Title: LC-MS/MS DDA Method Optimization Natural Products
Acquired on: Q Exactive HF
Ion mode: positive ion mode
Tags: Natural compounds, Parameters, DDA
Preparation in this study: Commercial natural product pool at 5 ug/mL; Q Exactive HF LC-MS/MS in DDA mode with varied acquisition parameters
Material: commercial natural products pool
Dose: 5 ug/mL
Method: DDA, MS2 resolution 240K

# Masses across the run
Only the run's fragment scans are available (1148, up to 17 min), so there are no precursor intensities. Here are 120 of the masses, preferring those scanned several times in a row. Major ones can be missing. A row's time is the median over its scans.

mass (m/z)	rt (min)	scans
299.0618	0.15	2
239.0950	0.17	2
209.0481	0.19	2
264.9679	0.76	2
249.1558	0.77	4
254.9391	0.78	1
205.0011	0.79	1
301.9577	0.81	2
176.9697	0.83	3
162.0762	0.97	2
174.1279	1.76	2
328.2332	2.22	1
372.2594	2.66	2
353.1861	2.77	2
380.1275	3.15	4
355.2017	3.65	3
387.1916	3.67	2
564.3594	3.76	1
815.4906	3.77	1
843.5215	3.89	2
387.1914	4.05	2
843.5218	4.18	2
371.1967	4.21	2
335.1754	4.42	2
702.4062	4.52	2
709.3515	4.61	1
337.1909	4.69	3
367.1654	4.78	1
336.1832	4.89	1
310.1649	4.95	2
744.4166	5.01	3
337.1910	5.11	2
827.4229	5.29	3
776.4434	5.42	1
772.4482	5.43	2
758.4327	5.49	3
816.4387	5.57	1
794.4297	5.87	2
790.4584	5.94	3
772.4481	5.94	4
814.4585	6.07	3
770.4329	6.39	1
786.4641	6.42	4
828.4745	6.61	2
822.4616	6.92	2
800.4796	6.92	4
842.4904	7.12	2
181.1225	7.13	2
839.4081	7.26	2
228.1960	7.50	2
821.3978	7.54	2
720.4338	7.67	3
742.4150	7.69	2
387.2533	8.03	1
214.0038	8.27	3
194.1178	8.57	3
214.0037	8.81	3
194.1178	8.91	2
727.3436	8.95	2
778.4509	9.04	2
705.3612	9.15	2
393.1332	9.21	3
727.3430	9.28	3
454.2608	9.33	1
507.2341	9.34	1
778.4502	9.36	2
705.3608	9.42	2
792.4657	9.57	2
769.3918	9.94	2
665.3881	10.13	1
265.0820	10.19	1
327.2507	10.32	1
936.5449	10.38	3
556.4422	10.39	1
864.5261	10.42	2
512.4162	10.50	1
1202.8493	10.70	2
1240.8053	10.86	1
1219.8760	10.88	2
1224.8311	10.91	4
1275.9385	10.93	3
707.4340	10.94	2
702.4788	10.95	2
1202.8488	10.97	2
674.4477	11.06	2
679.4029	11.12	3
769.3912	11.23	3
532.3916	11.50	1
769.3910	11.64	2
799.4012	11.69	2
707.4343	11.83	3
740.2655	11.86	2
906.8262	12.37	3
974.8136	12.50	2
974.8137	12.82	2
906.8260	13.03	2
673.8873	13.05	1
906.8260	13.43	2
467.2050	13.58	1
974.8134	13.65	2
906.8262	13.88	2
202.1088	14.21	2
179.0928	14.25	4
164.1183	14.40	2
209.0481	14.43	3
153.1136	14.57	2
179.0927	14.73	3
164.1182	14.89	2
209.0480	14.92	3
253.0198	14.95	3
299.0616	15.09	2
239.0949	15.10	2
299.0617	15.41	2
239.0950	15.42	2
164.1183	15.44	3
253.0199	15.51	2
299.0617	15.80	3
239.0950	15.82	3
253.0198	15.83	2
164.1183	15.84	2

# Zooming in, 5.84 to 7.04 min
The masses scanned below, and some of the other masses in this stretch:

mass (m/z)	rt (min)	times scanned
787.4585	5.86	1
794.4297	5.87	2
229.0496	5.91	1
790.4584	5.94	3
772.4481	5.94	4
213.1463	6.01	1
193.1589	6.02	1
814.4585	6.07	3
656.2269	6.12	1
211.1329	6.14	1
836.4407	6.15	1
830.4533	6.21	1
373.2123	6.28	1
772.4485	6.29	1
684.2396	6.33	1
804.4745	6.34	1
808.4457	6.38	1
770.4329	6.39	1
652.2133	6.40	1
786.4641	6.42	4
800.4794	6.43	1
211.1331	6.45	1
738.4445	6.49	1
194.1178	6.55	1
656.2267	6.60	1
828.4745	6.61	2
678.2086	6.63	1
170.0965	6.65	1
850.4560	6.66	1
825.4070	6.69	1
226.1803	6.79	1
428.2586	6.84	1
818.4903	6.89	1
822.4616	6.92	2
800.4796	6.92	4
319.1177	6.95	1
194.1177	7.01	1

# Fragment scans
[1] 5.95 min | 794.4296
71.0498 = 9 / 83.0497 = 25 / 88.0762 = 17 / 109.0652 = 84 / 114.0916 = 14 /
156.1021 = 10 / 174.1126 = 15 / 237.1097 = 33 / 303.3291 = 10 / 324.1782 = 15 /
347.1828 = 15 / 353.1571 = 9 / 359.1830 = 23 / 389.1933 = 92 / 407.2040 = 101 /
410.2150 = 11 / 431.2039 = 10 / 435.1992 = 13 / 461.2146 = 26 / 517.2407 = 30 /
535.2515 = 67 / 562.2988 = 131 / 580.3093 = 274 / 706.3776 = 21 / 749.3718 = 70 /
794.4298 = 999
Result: Likely formula C39H65NO14 ([M+Na]+, ion C39H65NNaO14+). Likely class: Organooxygen compounds.
Peaks:
m/z 83.0497 C5H7O+
m/z 88.0762 C4H10NO+
m/z 109.0652 C7H9O+
m/z 114.0916 C6H12NO+
m/z 174.1126 C8H16NO3+
m/z 237.1097 C11H18NaO4+
m/z 324.1782 C15H27NNaO5+
m/z 347.1828 C18H28NaO5+
m/z 359.1830 C19H28NaO5+
m/z 389.1933 C20H30NaO6+
m/z 407.2040 C20H32NaO7+
m/z 435.1992 C21H32NaO8+
m/z 461.2146 C23H34NaO8+
m/z 517.2407 C26H38NaO9+
m/z 535.2515 C26H40NaO10+
m/z 562.2988 C28H45NNaO9+
m/z 580.3093 C28H47NNaO10+
m/z 706.3776 C35H57NNaO12+ loss of C4H8O2
m/z 749.3718 C37H58NaO14+ loss of C2H7N
m/z 794.4298 C39H65NNaO14+ (precursor)
Structure candidates for C39H65NO14 [M+Na]+, most likely first:
Leucomycin A5, CCCC(=O)OC1C(C)OC(OC2C(C)OC(OC3C(CC=O)CC(C)C(O)C=CC=CCC(C)OC(=O)CC(O)C3OC)C(O)C2N(C)C)CC1(C)O: 47%
CCCC(=O)OC1(C)CC(OC2C(C)OC(OC3C(CC=O)CC(C)C(O)C=CC=CCC(C)OC(=O)CC(O)C3OC)C(O)C2N(C)C)OC(C)C1O: 3%
COC1C(O)CC(=O)OC(C)CC=CC=CC(O)C(C)CC(CC=O)C1OC1OC(C)C(OC2CC(C)(O)C(OC(=O)C(C)C)C(C)O2)C(N(C)C)C1O (in silico): 3%
not listed: 47%

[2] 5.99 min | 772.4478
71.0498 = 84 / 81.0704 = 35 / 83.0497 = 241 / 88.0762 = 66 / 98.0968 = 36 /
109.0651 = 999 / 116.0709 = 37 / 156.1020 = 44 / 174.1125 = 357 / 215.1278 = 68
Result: Comes out with scan 1, and together they fit one molecule, C39H65NO14, as [M+Na]+ there and [M+H]+ here. So this ion is probably C39H66NO14+.
Peaks:
m/z 71.0498 C4H7O+
m/z 81.0704 C6H9+
m/z 83.0497 C5H7O+
m/z 88.0762 C4H10NO+
m/z 98.0968 C6H12N+
m/z 109.0651 C7H9O+
m/z 116.0709 C5H10NO2+
m/z 156.1020 C8H14NO2+
m/z 174.1125 C8H16NO3+
m/z 215.1278 C11H19O4+

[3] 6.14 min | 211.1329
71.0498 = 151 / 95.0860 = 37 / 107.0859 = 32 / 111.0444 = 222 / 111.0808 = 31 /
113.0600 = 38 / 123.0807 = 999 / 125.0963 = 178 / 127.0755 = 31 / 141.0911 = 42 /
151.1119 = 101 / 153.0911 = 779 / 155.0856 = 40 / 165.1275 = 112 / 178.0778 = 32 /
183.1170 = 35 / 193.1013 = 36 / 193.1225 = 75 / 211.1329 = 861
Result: Composition C12H19O3+; not identified further.
Peaks:
m/z 71.0498 C4H7O+
m/z 111.0444 C6H7O2+
m/z 123.0807 C8H11O+ loss of C4H8O2
m/z 125.0963 C8H13O+ loss of C4H6O2
m/z 141.0911 C8H13O2+ loss of C4H6O
m/z 151.1119 C10H15O+ loss of C2H4O2
m/z 153.0911 C9H13O2+ loss of C3H6O
m/z 165.1275 C11H17O+ loss of CH2O2
m/z 193.1225 C12H17O2+ loss of H2O
m/z 211.1329 C12H19O3+ (precursor)

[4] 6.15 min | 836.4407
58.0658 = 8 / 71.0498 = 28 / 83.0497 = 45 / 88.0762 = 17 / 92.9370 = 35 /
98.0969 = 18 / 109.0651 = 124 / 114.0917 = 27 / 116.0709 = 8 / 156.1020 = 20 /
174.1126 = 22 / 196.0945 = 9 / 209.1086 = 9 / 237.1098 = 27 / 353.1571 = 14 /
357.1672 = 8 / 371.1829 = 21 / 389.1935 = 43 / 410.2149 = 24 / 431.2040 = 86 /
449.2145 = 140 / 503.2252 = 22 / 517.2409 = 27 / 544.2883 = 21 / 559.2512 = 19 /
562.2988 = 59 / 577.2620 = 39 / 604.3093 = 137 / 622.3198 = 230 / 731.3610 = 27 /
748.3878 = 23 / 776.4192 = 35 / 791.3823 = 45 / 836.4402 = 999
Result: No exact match. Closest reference: josamycin, COC1C(OC(C)=O)CC(=O)OC(C)CC=CC=CC(O)C(C)CC(CC=O)C1OC1OC(C)C(OC2CC(C)(O)C(OC(=O)CC(C)C)C(C)O2)C(N(C)C)C1O ([M+Na]+ 850.4559), shifted by -14.0157 (-CH2). 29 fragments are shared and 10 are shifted. Ion C41H67NNaO15+, neutral C41H67NO15. Likely change: one CH2 fewer (demethylated form or lower homolog).
Peaks:
m/z 58.0658 C3H8N+
m/z 71.0498 C4H7O+
m/z 83.0497 C5H7O+
m/z 88.0762 C4H10NO+
m/z 98.0969 C6H12N+
m/z 109.0651 C7H9O+
m/z 114.0917 C6H12NO+
m/z 116.0709 C5H10NO2+
m/z 156.1020 C8H14NO2+
m/z 174.1126 C8H16NO3+
m/z 196.0945 C8H15NNaO3+
m/z 237.1098 C11H18NaO4+
m/z 353.1571 C16H26NaO7+
m/z 357.1672 C19H26NaO5+
m/z 371.1829 C20H28NaO5+
m/z 389.1935 C20H30NaO6+
m/z 410.2149 C19H33NNaO7+
m/z 431.2040 C22H32NaO7+
m/z 449.2145 C22H34NaO8+
m/z 503.2252 C25H36NaO9+
m/z 517.2409 C26H38NaO9+
m/z 544.2883 C28H43NNaO8+
m/z 559.2512 C28H40NaO10+
m/z 562.2988 C28H45NNaO9+
m/z 577.2620 C28H42NaO11+
m/z 604.3093 C30H47NNaO10+
m/z 622.3198 C30H49NNaO11+
m/z 731.3610 C37H56NaO13+
m/z 748.3878 C37H59NNaO13+ loss of C4H8O2
m/z 776.4192 C39H63NNaO13+ loss of C2H4O2
m/z 791.3823 C39H60NaO15+ loss of C2H7N
m/z 836.4402 C41H67NNaO15+ (precursor)

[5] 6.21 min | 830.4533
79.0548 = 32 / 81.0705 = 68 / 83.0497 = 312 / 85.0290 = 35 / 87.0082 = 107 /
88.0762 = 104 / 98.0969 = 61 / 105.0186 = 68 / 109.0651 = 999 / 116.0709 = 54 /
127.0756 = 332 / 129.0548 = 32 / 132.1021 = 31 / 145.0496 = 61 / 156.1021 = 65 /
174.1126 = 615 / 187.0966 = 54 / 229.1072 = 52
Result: Composition C41H68NO16+; not identified further.
Peaks:
m/z 81.0705 C6H9+
m/z 83.0497 C5H7O+
m/z 87.0082 C3H3O3+
m/z 88.0762 C4H10NO+
m/z 98.0969 C6H12N+
m/z 105.0186 C3H5O4+
m/z 109.0651 C7H9O+
m/z 116.0709 C5H10NO2+
m/z 127.0756 C7H11O2+
m/z 145.0496 C6H9O4+
m/z 156.1021 C8H14NO2+
m/z 174.1126 C8H16NO3+
m/z 187.0966 C9H15O4+
m/z 229.1072 C11H17O5+

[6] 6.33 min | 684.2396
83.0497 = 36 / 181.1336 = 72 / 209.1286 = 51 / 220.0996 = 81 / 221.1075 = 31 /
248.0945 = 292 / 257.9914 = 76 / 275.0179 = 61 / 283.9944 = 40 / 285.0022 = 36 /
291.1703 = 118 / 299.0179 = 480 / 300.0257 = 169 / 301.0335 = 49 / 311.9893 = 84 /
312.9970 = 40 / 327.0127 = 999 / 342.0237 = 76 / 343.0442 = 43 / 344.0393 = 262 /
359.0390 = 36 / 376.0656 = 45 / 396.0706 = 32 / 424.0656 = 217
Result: Likely formula C33H42BrN5O6 ([M+H]+, ion C33H43BrN5O6+). Likely class: Ergoline and derivatives.
Peaks:
m/z 181.1336 C10H17N2O+
m/z 209.1286 C11H17N2O2+
m/z 248.0945 C16H12N2O+•
m/z 257.9914 C13H9BrN+
m/z 275.0179 C13H12BrN2+
m/z 291.1703 C16H23N2O3+
m/z 299.0179 C15H12BrN2+
m/z 301.0335 C15H14BrN2+
m/z 312.9970 C15H10BrN2O+
m/z 327.0127 C16H12BrN2O+
m/z 342.0237 C16H13BrN3O+
m/z 343.0442 C17H16BrN2O+
m/z 344.0393 C16H15BrN3O+
m/z 376.0656 C17H19BrN3O2+
m/z 424.0656 C21H19BrN3O2+

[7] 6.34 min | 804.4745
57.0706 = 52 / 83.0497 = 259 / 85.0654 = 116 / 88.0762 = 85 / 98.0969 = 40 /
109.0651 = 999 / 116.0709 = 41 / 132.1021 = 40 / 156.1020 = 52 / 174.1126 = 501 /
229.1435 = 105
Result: Composition C40H70NO15+; not identified further.
Peaks:
m/z 57.0706 C4H9+
m/z 83.0497 C5H7O+
m/z 85.0654 C5H9O+
m/z 88.0762 C4H10NO+
m/z 98.0969 C6H12N+
m/z 109.0651 C7H9O+
m/z 116.0709 C5H10NO2+
m/z 132.1021 C6H14NO2+
m/z 156.1020 C8H14NO2+
m/z 174.1126 C8H16NO3+
m/z 229.1435 C12H21O4+

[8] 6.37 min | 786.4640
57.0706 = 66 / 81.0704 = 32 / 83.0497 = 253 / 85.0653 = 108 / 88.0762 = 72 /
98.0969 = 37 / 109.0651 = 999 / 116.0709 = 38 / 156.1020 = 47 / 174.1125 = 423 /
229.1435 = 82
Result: Level 2: Turimycin H-5 | C40H67NO14 | [M+H]+ | COC1C(O)CC(=O)OC(C)CC=CC=CC(O)C(C)CC(CC=O)C1OC1OC(C)C(OC2CC(C)(O)C(OC(=O)CC(C)C)C(C)O2)C(N(C)C)C1O. (Organooxygen compounds).
Peaks:
m/z 57.0706 C4H9+
m/z 81.0704 C6H9+
m/z 83.0497 C5H7O+
m/z 85.0653 C5H9O+
m/z 88.0762 C4H10NO+
m/z 98.0969 C6H12N+
m/z 109.0651 C7H9O+
m/z 116.0709 C5H10NO2+
m/z 156.1020 C8H14NO2+
m/z 174.1125 C8H16NO3+
m/z 229.1435 C12H21O4+

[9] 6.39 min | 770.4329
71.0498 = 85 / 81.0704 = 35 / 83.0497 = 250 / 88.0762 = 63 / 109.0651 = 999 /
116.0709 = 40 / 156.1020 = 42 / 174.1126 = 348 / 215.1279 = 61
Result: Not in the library, but it fragments like a known compound (COC1C(O)CC(=O)OC(C)C=CC=CCC(=O)C(C)CC(CC=O)C1OC1OC(C)C(OC2CC(C)(O)C(OC(=O)CC(C)C)C(C)O2)C(N(C)C)C1O) offset by -14.0157 = -CH2. (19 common, 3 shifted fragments) That gives C39H63NO14 ([M+H]+). Probably one CH2 fewer (demethylated form or lower homolog); the site is not known.
Peaks:
m/z 71.0498 C4H7O+
m/z 81.0704 C6H9+
m/z 83.0497 C5H7O+
m/z 88.0762 C4H10NO+
m/z 109.0651 C7H9O+
m/z 116.0709 C5H10NO2+
m/z 156.1020 C8H14NO2+
m/z 174.1126 C8H16NO3+
m/z 215.1279 C11H19O4+

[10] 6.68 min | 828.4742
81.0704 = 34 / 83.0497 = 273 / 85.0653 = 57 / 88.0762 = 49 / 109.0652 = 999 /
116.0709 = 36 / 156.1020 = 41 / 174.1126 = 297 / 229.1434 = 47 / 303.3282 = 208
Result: Formula C42H69NO15, ion [M+H]+. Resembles josamycin (COC1C(OC(C)=O)CC(=O)OC(C)CC=CC=CC(O)C(C)CC(CC=O)C1OC1OC(C)C(OC2CC(C)(O)C(OC(=O)CC(C)C)C(C)O2)C(N(C)C)C1O) but not peak for peak; possibly an isomer. Class: Organooxygen compounds.
Peaks:
m/z 81.0704 C6H9+
m/z 83.0497 C5H7O+
m/z 85.0653 C5H9O+
m/z 88.0762 C4H10NO+
m/z 109.0652 C7H9O+
m/z 116.0709 C5H10NO2+
m/z 156.1020 C8H14NO2+
m/z 174.1126 C8H16NO3+
m/z 229.1434 C12H21O4+

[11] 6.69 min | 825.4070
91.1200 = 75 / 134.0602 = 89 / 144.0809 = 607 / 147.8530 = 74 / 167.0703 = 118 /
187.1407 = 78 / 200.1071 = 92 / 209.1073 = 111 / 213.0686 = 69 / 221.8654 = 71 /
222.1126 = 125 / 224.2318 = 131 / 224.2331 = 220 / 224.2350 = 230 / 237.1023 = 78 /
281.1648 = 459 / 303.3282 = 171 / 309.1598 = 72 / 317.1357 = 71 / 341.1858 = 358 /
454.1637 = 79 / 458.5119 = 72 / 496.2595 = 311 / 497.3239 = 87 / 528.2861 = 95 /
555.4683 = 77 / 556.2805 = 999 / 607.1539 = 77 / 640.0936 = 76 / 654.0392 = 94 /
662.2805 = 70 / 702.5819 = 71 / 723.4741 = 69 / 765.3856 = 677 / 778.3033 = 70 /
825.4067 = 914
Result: Likely formula C46H56N4O10 ([M+H]+, ion C46H57N4O10+).
Peaks:
m/z 134.0602 C8H8NO+
m/z 144.0809 C10H10N+
m/z 167.0703 C9H11O3+
m/z 200.1071 C13H14NO+
m/z 209.1073 C14H13N2+
m/z 222.1126 C12H16NO3+
m/z 237.1023 C15H13N2O+
m/z 281.1648 C18H21N2O+
m/z 309.1598 C19H21N2O2+
m/z 341.1858 C20H25N2O3+
m/z 496.2595 C31H34N3O3+
m/z 497.3239 C26H45N2O7+
m/z 528.2861 C32H38N3O4+
m/z 556.2805 C33H38N3O5+
m/z 765.3856 C44H53N4O8+ loss of C2H4O2
m/z 825.4067 C46H57N4O10+ (precursor)

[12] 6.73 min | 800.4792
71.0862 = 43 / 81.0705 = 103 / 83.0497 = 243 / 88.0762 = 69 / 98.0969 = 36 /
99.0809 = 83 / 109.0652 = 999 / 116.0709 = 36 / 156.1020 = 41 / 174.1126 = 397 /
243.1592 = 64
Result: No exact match. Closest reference: Turimycin H-5, COC1C(O)CC(=O)OC(C)CC=CC=CC(O)C(C)CC(CC=O)C1OC1OC(C)C(OC2CC(C)(O)C(OC(=O)CC(C)C)C(C)O2)C(N(C)C)C1O ([M+H]+ 786.4634), shifted by +14.0157 (+CH2). 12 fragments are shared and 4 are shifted. So [M+H]+ of C41H69NO14. Reads as one more CH2 (methylated form or homolog).
Peaks:
m/z 71.0862 C5H11+
m/z 81.0705 C6H9+
m/z 83.0497 C5H7O+
m/z 88.0762 C4H10NO+
m/z 98.0969 C6H12N+
m/z 99.0809 C6H11O+
m/z 109.0652 C7H9O+
m/z 116.0709 C5H10NO2+
m/z 156.1020 C8H14NO2+
m/z 174.1126 C8H16NO3+
m/z 243.1592 C13H23O4+

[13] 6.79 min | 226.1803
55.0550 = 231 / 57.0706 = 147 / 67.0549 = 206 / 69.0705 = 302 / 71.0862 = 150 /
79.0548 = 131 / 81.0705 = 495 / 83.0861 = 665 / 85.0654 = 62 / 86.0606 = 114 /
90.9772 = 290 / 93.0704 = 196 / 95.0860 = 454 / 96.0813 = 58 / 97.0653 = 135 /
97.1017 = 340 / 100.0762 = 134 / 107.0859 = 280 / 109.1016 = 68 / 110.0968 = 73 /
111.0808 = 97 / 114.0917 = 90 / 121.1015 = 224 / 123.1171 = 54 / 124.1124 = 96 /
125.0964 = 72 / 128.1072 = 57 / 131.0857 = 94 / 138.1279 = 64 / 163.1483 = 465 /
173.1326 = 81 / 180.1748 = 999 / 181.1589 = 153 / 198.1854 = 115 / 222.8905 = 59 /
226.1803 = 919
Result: Composition C13H24NO2+; not identified further.
Peaks:
m/z 55.0550 C4H7+
m/z 57.0706 C4H9+
m/z 67.0549 C5H7+
m/z 69.0705 C5H9+
m/z 71.0862 C5H11+
m/z 79.0548 C6H7+
m/z 81.0705 C6H9+
m/z 83.0861 C6H11+
m/z 85.0654 C5H9O+
m/z 86.0606 C4H8NO+
m/z 93.0704 C7H9+
m/z 95.0860 C7H11+
m/z 96.0813 C6H10N+
m/z 97.0653 C6H9O+
m/z 97.1017 C7H13+
m/z 100.0762 C5H10NO+
m/z 107.0859 C8H11+
m/z 109.1016 C8H13+
m/z 110.0968 C7H12N+
m/z 111.0808 C7H11O+
m/z 114.0917 C6H12NO+
m/z 121.1015 C9H13+
m/z 123.1171 C9H15+
m/z 124.1124 C8H14N+
m/z 125.0964 C8H13O+
m/z 128.1072 C7H14NO+ loss of C6H10O
m/z 131.0857 C10H11+
m/z 138.1279 C9H16N+ loss of C4H8O2
m/z 163.1483 C12H19+ loss of CH5NO2
m/z 173.1326 C13H17+ loss of 2 H2O + NH3
m/z 180.1748 C12H22N+ loss of CH2O2
m/z 181.1589 C12H21O+ loss of CH3NO
m/z 198.1854 C12H24NO+ loss of CO
m/z 226.1803 C13H24NO2+ (precursor)
Structure candidates, most likely first:
13-amino-13-oxotridecanoic acid, NC(=O)CCCCCCCCCCCC(=O)O as [M+H-H2O]+ (in silico): 9%
azacyclotetradecane-2,14-dione, O=C1CCCCCCCCCCCC(=O)N1 as [M+H]+: 3%
12-(methylamino)-12-oxododecanoic acid, CNC(=O)CCCCCCCCCCC(=O)O as [M+H-H2O]+: 3%
not listed: 85%

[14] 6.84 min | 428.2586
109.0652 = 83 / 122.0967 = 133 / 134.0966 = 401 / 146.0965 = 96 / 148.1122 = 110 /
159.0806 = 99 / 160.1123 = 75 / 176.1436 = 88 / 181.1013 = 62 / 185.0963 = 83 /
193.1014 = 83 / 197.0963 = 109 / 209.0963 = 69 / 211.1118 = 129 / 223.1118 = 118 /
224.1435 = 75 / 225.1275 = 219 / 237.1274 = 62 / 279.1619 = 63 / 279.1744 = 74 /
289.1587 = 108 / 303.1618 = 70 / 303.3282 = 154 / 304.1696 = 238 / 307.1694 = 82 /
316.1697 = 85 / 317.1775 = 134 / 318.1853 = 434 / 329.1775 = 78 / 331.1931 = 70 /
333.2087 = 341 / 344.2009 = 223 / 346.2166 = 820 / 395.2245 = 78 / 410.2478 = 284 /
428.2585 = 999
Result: Composition C29H34NO2+; not identified further. Likely class: Steroids and steroid derivatives.
Peaks:
m/z 109.0652 C7H9O+
m/z 122.0967 C8H12N+
m/z 134.0966 C9H12N+
m/z 146.0965 C10H12N+
m/z 148.1122 C10H14N+
m/z 159.0806 C11H11O+
m/z 160.1123 C11H14N+
m/z 176.1436 C12H18N+
m/z 181.1013 C14H13+
m/z 185.0963 C13H13O+
m/z 193.1014 C15H13+
m/z 197.0963 C14H13O+
m/z 209.0963 C15H13O+
m/z 211.1118 C15H15O+
m/z 223.1118 C16H15O+
m/z 224.1435 C16H18N+
m/z 225.1275 C16H17O+
m/z 237.1274 C17H17O+
m/z 279.1744 C20H23O+
m/z 289.1587 C21H21O+
m/z 304.1696 C21H22NO+
m/z 307.1694 C21H23O2+
m/z 316.1697 C22H22NO+
m/z 317.1775 C22H23NO+•
m/z 318.1853 C22H24NO+
m/z 333.2087 C23H27NO+•
m/z 344.2009 C24H26NO+ loss of C5H8O
m/z 346.2166 C24H28NO+ loss of C5H6O
m/z 410.2478 C29H32NO+ loss of H2O
m/z 428.2585 C29H34NO2+ (precursor)

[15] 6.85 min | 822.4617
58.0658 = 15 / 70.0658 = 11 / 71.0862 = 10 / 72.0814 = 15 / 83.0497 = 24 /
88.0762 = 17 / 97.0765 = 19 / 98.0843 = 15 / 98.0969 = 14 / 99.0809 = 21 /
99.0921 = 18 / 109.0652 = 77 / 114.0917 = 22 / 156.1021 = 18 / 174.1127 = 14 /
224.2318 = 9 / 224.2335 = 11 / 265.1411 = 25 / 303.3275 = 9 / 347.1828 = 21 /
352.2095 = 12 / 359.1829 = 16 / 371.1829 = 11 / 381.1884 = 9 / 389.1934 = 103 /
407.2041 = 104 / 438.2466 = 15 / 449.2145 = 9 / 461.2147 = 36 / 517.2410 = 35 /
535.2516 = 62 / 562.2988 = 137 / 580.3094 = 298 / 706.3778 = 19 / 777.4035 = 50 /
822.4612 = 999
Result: Elutes with scan 12, and the two masses fit one molecule, C41H69NO14, as [M+H]+ there and [M+Na]+ here. So this ion is probably C41H69NNaO14+.
Peaks:
m/z 58.0658 C3H8N+
m/z 72.0814 C4H10N+
m/z 83.0497 C5H7O+
m/z 88.0762 C4H10NO+
m/z 98.0969 C6H12N+
m/z 99.0809 C6H11O+
m/z 109.0652 C7H9O+
m/z 114.0917 C6H12NO+
m/z 156.1021 C8H14NO2+
m/z 174.1127 C8H16NO3+
m/z 265.1411 C13H22NaO4+
m/z 347.1828 C18H28NaO5+
m/z 359.1829 C19H28NaO5+
m/z 389.1934 C20H30NaO6+
m/z 407.2041 C20H32NaO7+
m/z 438.2466 C21H37NNaO7+
m/z 461.2147 C23H34NaO8+
m/z 517.2410 C26H38NaO9+
m/z 535.2516 C26H40NaO10+
m/z 562.2988 C28H45NNaO9+
m/z 580.3094 C28H47NNaO10+
m/z 706.3778 C35H57NNaO12+
m/z 777.4035 C39H62NaO14+ loss of C2H7N
m/z 822.4612 C41H69NNaO14+ (precursor)
Structure candidates for C41H69NO14 [M+Na]+, most likely first:
Leucomycin A13, CCCCCC(=O)OC1C(C)OC(OC2C(C)OC(OC3C(CC=O)CC(C)C(O)C=CC=CCC(C)OC(=O)CC(O)C3OC)C(O)C2N(C)C)CC1(C)O: 43%
COC1C(O)CC(=O)OC(C)CC=CC=CC(O)C(C)CC(CC=O)C1OC1OC(C)C(OC2CC(C)(O)C(OC(=O)CCC(C)C)C(C)O2)C(N(C)C)C1O: 7%
CCCCCC(=O)OC1(C)CC(OC2C(C)OC(OC3C(CC=O)CC(C)C(O)C=CC=CCC(C)OC(=O)CC(O)C3OC)C(O)C2N(C)C)OC(C)C1O: 5%
not listed: 45%

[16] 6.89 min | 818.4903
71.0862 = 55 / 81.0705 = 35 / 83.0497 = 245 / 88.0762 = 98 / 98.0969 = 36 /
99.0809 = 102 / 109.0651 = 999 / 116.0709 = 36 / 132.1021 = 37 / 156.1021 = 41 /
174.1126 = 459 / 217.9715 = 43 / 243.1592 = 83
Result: Composition C41H72NO15+; not identified further. Likely class: Carboxylic acids and derivatives.
Peaks:
m/z 71.0862 C5H11+
m/z 83.0497 C5H7O+
m/z 88.0762 C4H10NO+
m/z 99.0809 C6H11O+
m/z 109.0651 C7H9O+
m/z 156.1021 C8H14NO2+
m/z 174.1126 C8H16NO3+
m/z 243.1592 C13H23O4+

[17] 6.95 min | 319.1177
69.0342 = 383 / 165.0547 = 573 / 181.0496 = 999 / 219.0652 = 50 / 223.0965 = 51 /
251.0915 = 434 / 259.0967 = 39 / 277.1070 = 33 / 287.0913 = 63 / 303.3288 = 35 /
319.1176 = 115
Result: Putatively Dechlorogriseofulvin (C17H18O6, [M+H]+): COC1=CC(=O)CC(C)C12Oc1cc(OC)cc(OC)c1C2=O. Class: Organoheterocyclic compounds > Benzofurans.
Peaks:
m/z 69.0342 C4H5O+
m/z 165.0547 C9H9O3+
m/z 181.0496 C9H9O4+
m/z 219.0652 C12H11O4+
m/z 223.0965 C12H15O4+ loss of C5H4O2
m/z 251.0915 C13H15O5+ loss of C4H4O
m/z 259.0967 C15H15O4+ loss of C2H4O2
m/z 277.1070 C15H17O5+ loss of C2H2O
m/z 287.0913 C16H15O5+ loss of CH4O
m/z 319.1176 C17H19O6+ (precursor)

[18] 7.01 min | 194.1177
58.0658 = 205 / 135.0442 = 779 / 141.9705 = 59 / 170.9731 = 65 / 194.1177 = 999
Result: Tentatively (4-carboxyphenyl)methyl-trimethylazanium, C[N+](C)(C)Cc1ccc(C(=O)O)cc1 (C11H16NO2, [M]+).
Peaks:
m/z 58.0658 C3H8N+
m/z 135.0442 C8H7O2+ loss of C3H9N
m/z 194.1177 C11H16NO2+ (precursor)
Structure candidates for C11H16NO2 [M]+, most likely first:
(4-carboxyphenyl)methyl-trimethylazanium, C[N+](C)(C)Cc1ccc(C(=O)O)cc1: 56%
(3-carboxyphenyl)methyl-trimethylazanium, C[N+](C)(C)Cc1cccc(C(=O)O)c1: 6%
not listed: 38%

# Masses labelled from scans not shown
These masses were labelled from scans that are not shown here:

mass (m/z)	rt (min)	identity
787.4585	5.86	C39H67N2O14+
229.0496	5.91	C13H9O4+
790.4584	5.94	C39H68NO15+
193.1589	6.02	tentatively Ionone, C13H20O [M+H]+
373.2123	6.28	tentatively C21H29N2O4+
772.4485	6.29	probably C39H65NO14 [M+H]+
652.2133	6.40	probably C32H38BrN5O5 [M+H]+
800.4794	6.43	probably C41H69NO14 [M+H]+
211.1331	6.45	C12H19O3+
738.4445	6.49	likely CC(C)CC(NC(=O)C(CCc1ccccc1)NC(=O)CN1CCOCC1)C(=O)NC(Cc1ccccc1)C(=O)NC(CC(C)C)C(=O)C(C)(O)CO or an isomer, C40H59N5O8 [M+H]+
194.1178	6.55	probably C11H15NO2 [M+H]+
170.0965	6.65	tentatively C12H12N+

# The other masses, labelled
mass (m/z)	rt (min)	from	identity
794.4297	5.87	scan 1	probably C39H65NO14 [M+Na]+
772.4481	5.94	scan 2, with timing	probably [M+H]+ of the molecule that gives 794.4297 (C39H65NO14)
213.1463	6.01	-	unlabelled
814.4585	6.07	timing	probably [M+H]+ of the molecule that gives 836.4407 (C41H67NO15)
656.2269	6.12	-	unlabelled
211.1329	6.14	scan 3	C12H19O3+
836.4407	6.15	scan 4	probably C41H67NO15 [M+Na]+
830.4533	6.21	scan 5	C41H68NO16+
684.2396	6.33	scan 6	probably C33H42BrN5O6 [M+H]+
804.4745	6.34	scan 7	C40H70NO15+
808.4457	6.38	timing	probably [M+Na]+ of the molecule that gives 786.4641 (putatively Turimycin H-5)
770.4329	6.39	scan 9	probably C39H63NO14 [M+H]+
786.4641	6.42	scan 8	putatively Turimycin H-5, C40H67NO14 [M+H]+
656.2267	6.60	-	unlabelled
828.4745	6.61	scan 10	tentatively josamycin or an isomer, C42H69NO15 [M+H]+
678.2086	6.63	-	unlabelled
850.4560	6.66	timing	probably [M+Na]+ of the molecule that gives 828.4745 (tentatively josamycin or an isomer)
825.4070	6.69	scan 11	probably C46H56N4O10 [M+H]+
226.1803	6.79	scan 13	C13H24NO2+
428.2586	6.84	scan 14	C29H34NO2+
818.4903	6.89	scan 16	C41H72NO15+
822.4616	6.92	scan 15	probably C41H69NO14 [M+Na]+
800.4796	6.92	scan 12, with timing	probably [M+H]+ of the molecule that gives 822.4616 (C41H69NO14)
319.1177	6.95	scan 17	putatively Dechlorogriseofulvin, C17H18O6 [M+H]+
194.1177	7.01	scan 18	tentatively (4-carboxyphenyl)methyl-trimethylazanium, C11H16NO2 [M]+, usually a lab contaminant

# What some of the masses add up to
- At 5.87 min, 2 masses probably come from one molecule, C39H65NO14: 794.4297 [M+Na]+ and 772.4481 [M+H]+.
- At 6.15 min, 2 masses probably come from one molecule, C41H67NO15: 836.4407 [M+Na]+ and 814.4585 [M+H]+.
- At 6.42 min, 2 masses probably come from one molecule, putatively Turimycin H-5 (C40H67NO14): 786.4641 [M+H]+ and 808.4457 [M+Na]+.
- At 6.61 min, 2 masses probably come from one molecule, tentatively josamycin or an isomer (C42H69NO15): 828.4745 [M+H]+ and 850.4560 [M+Na]+.
- At 6.92 min, 2 masses probably come from one molecule, C41H69NO14: 822.4616 [M+Na]+ and 800.4796 [M+H]+.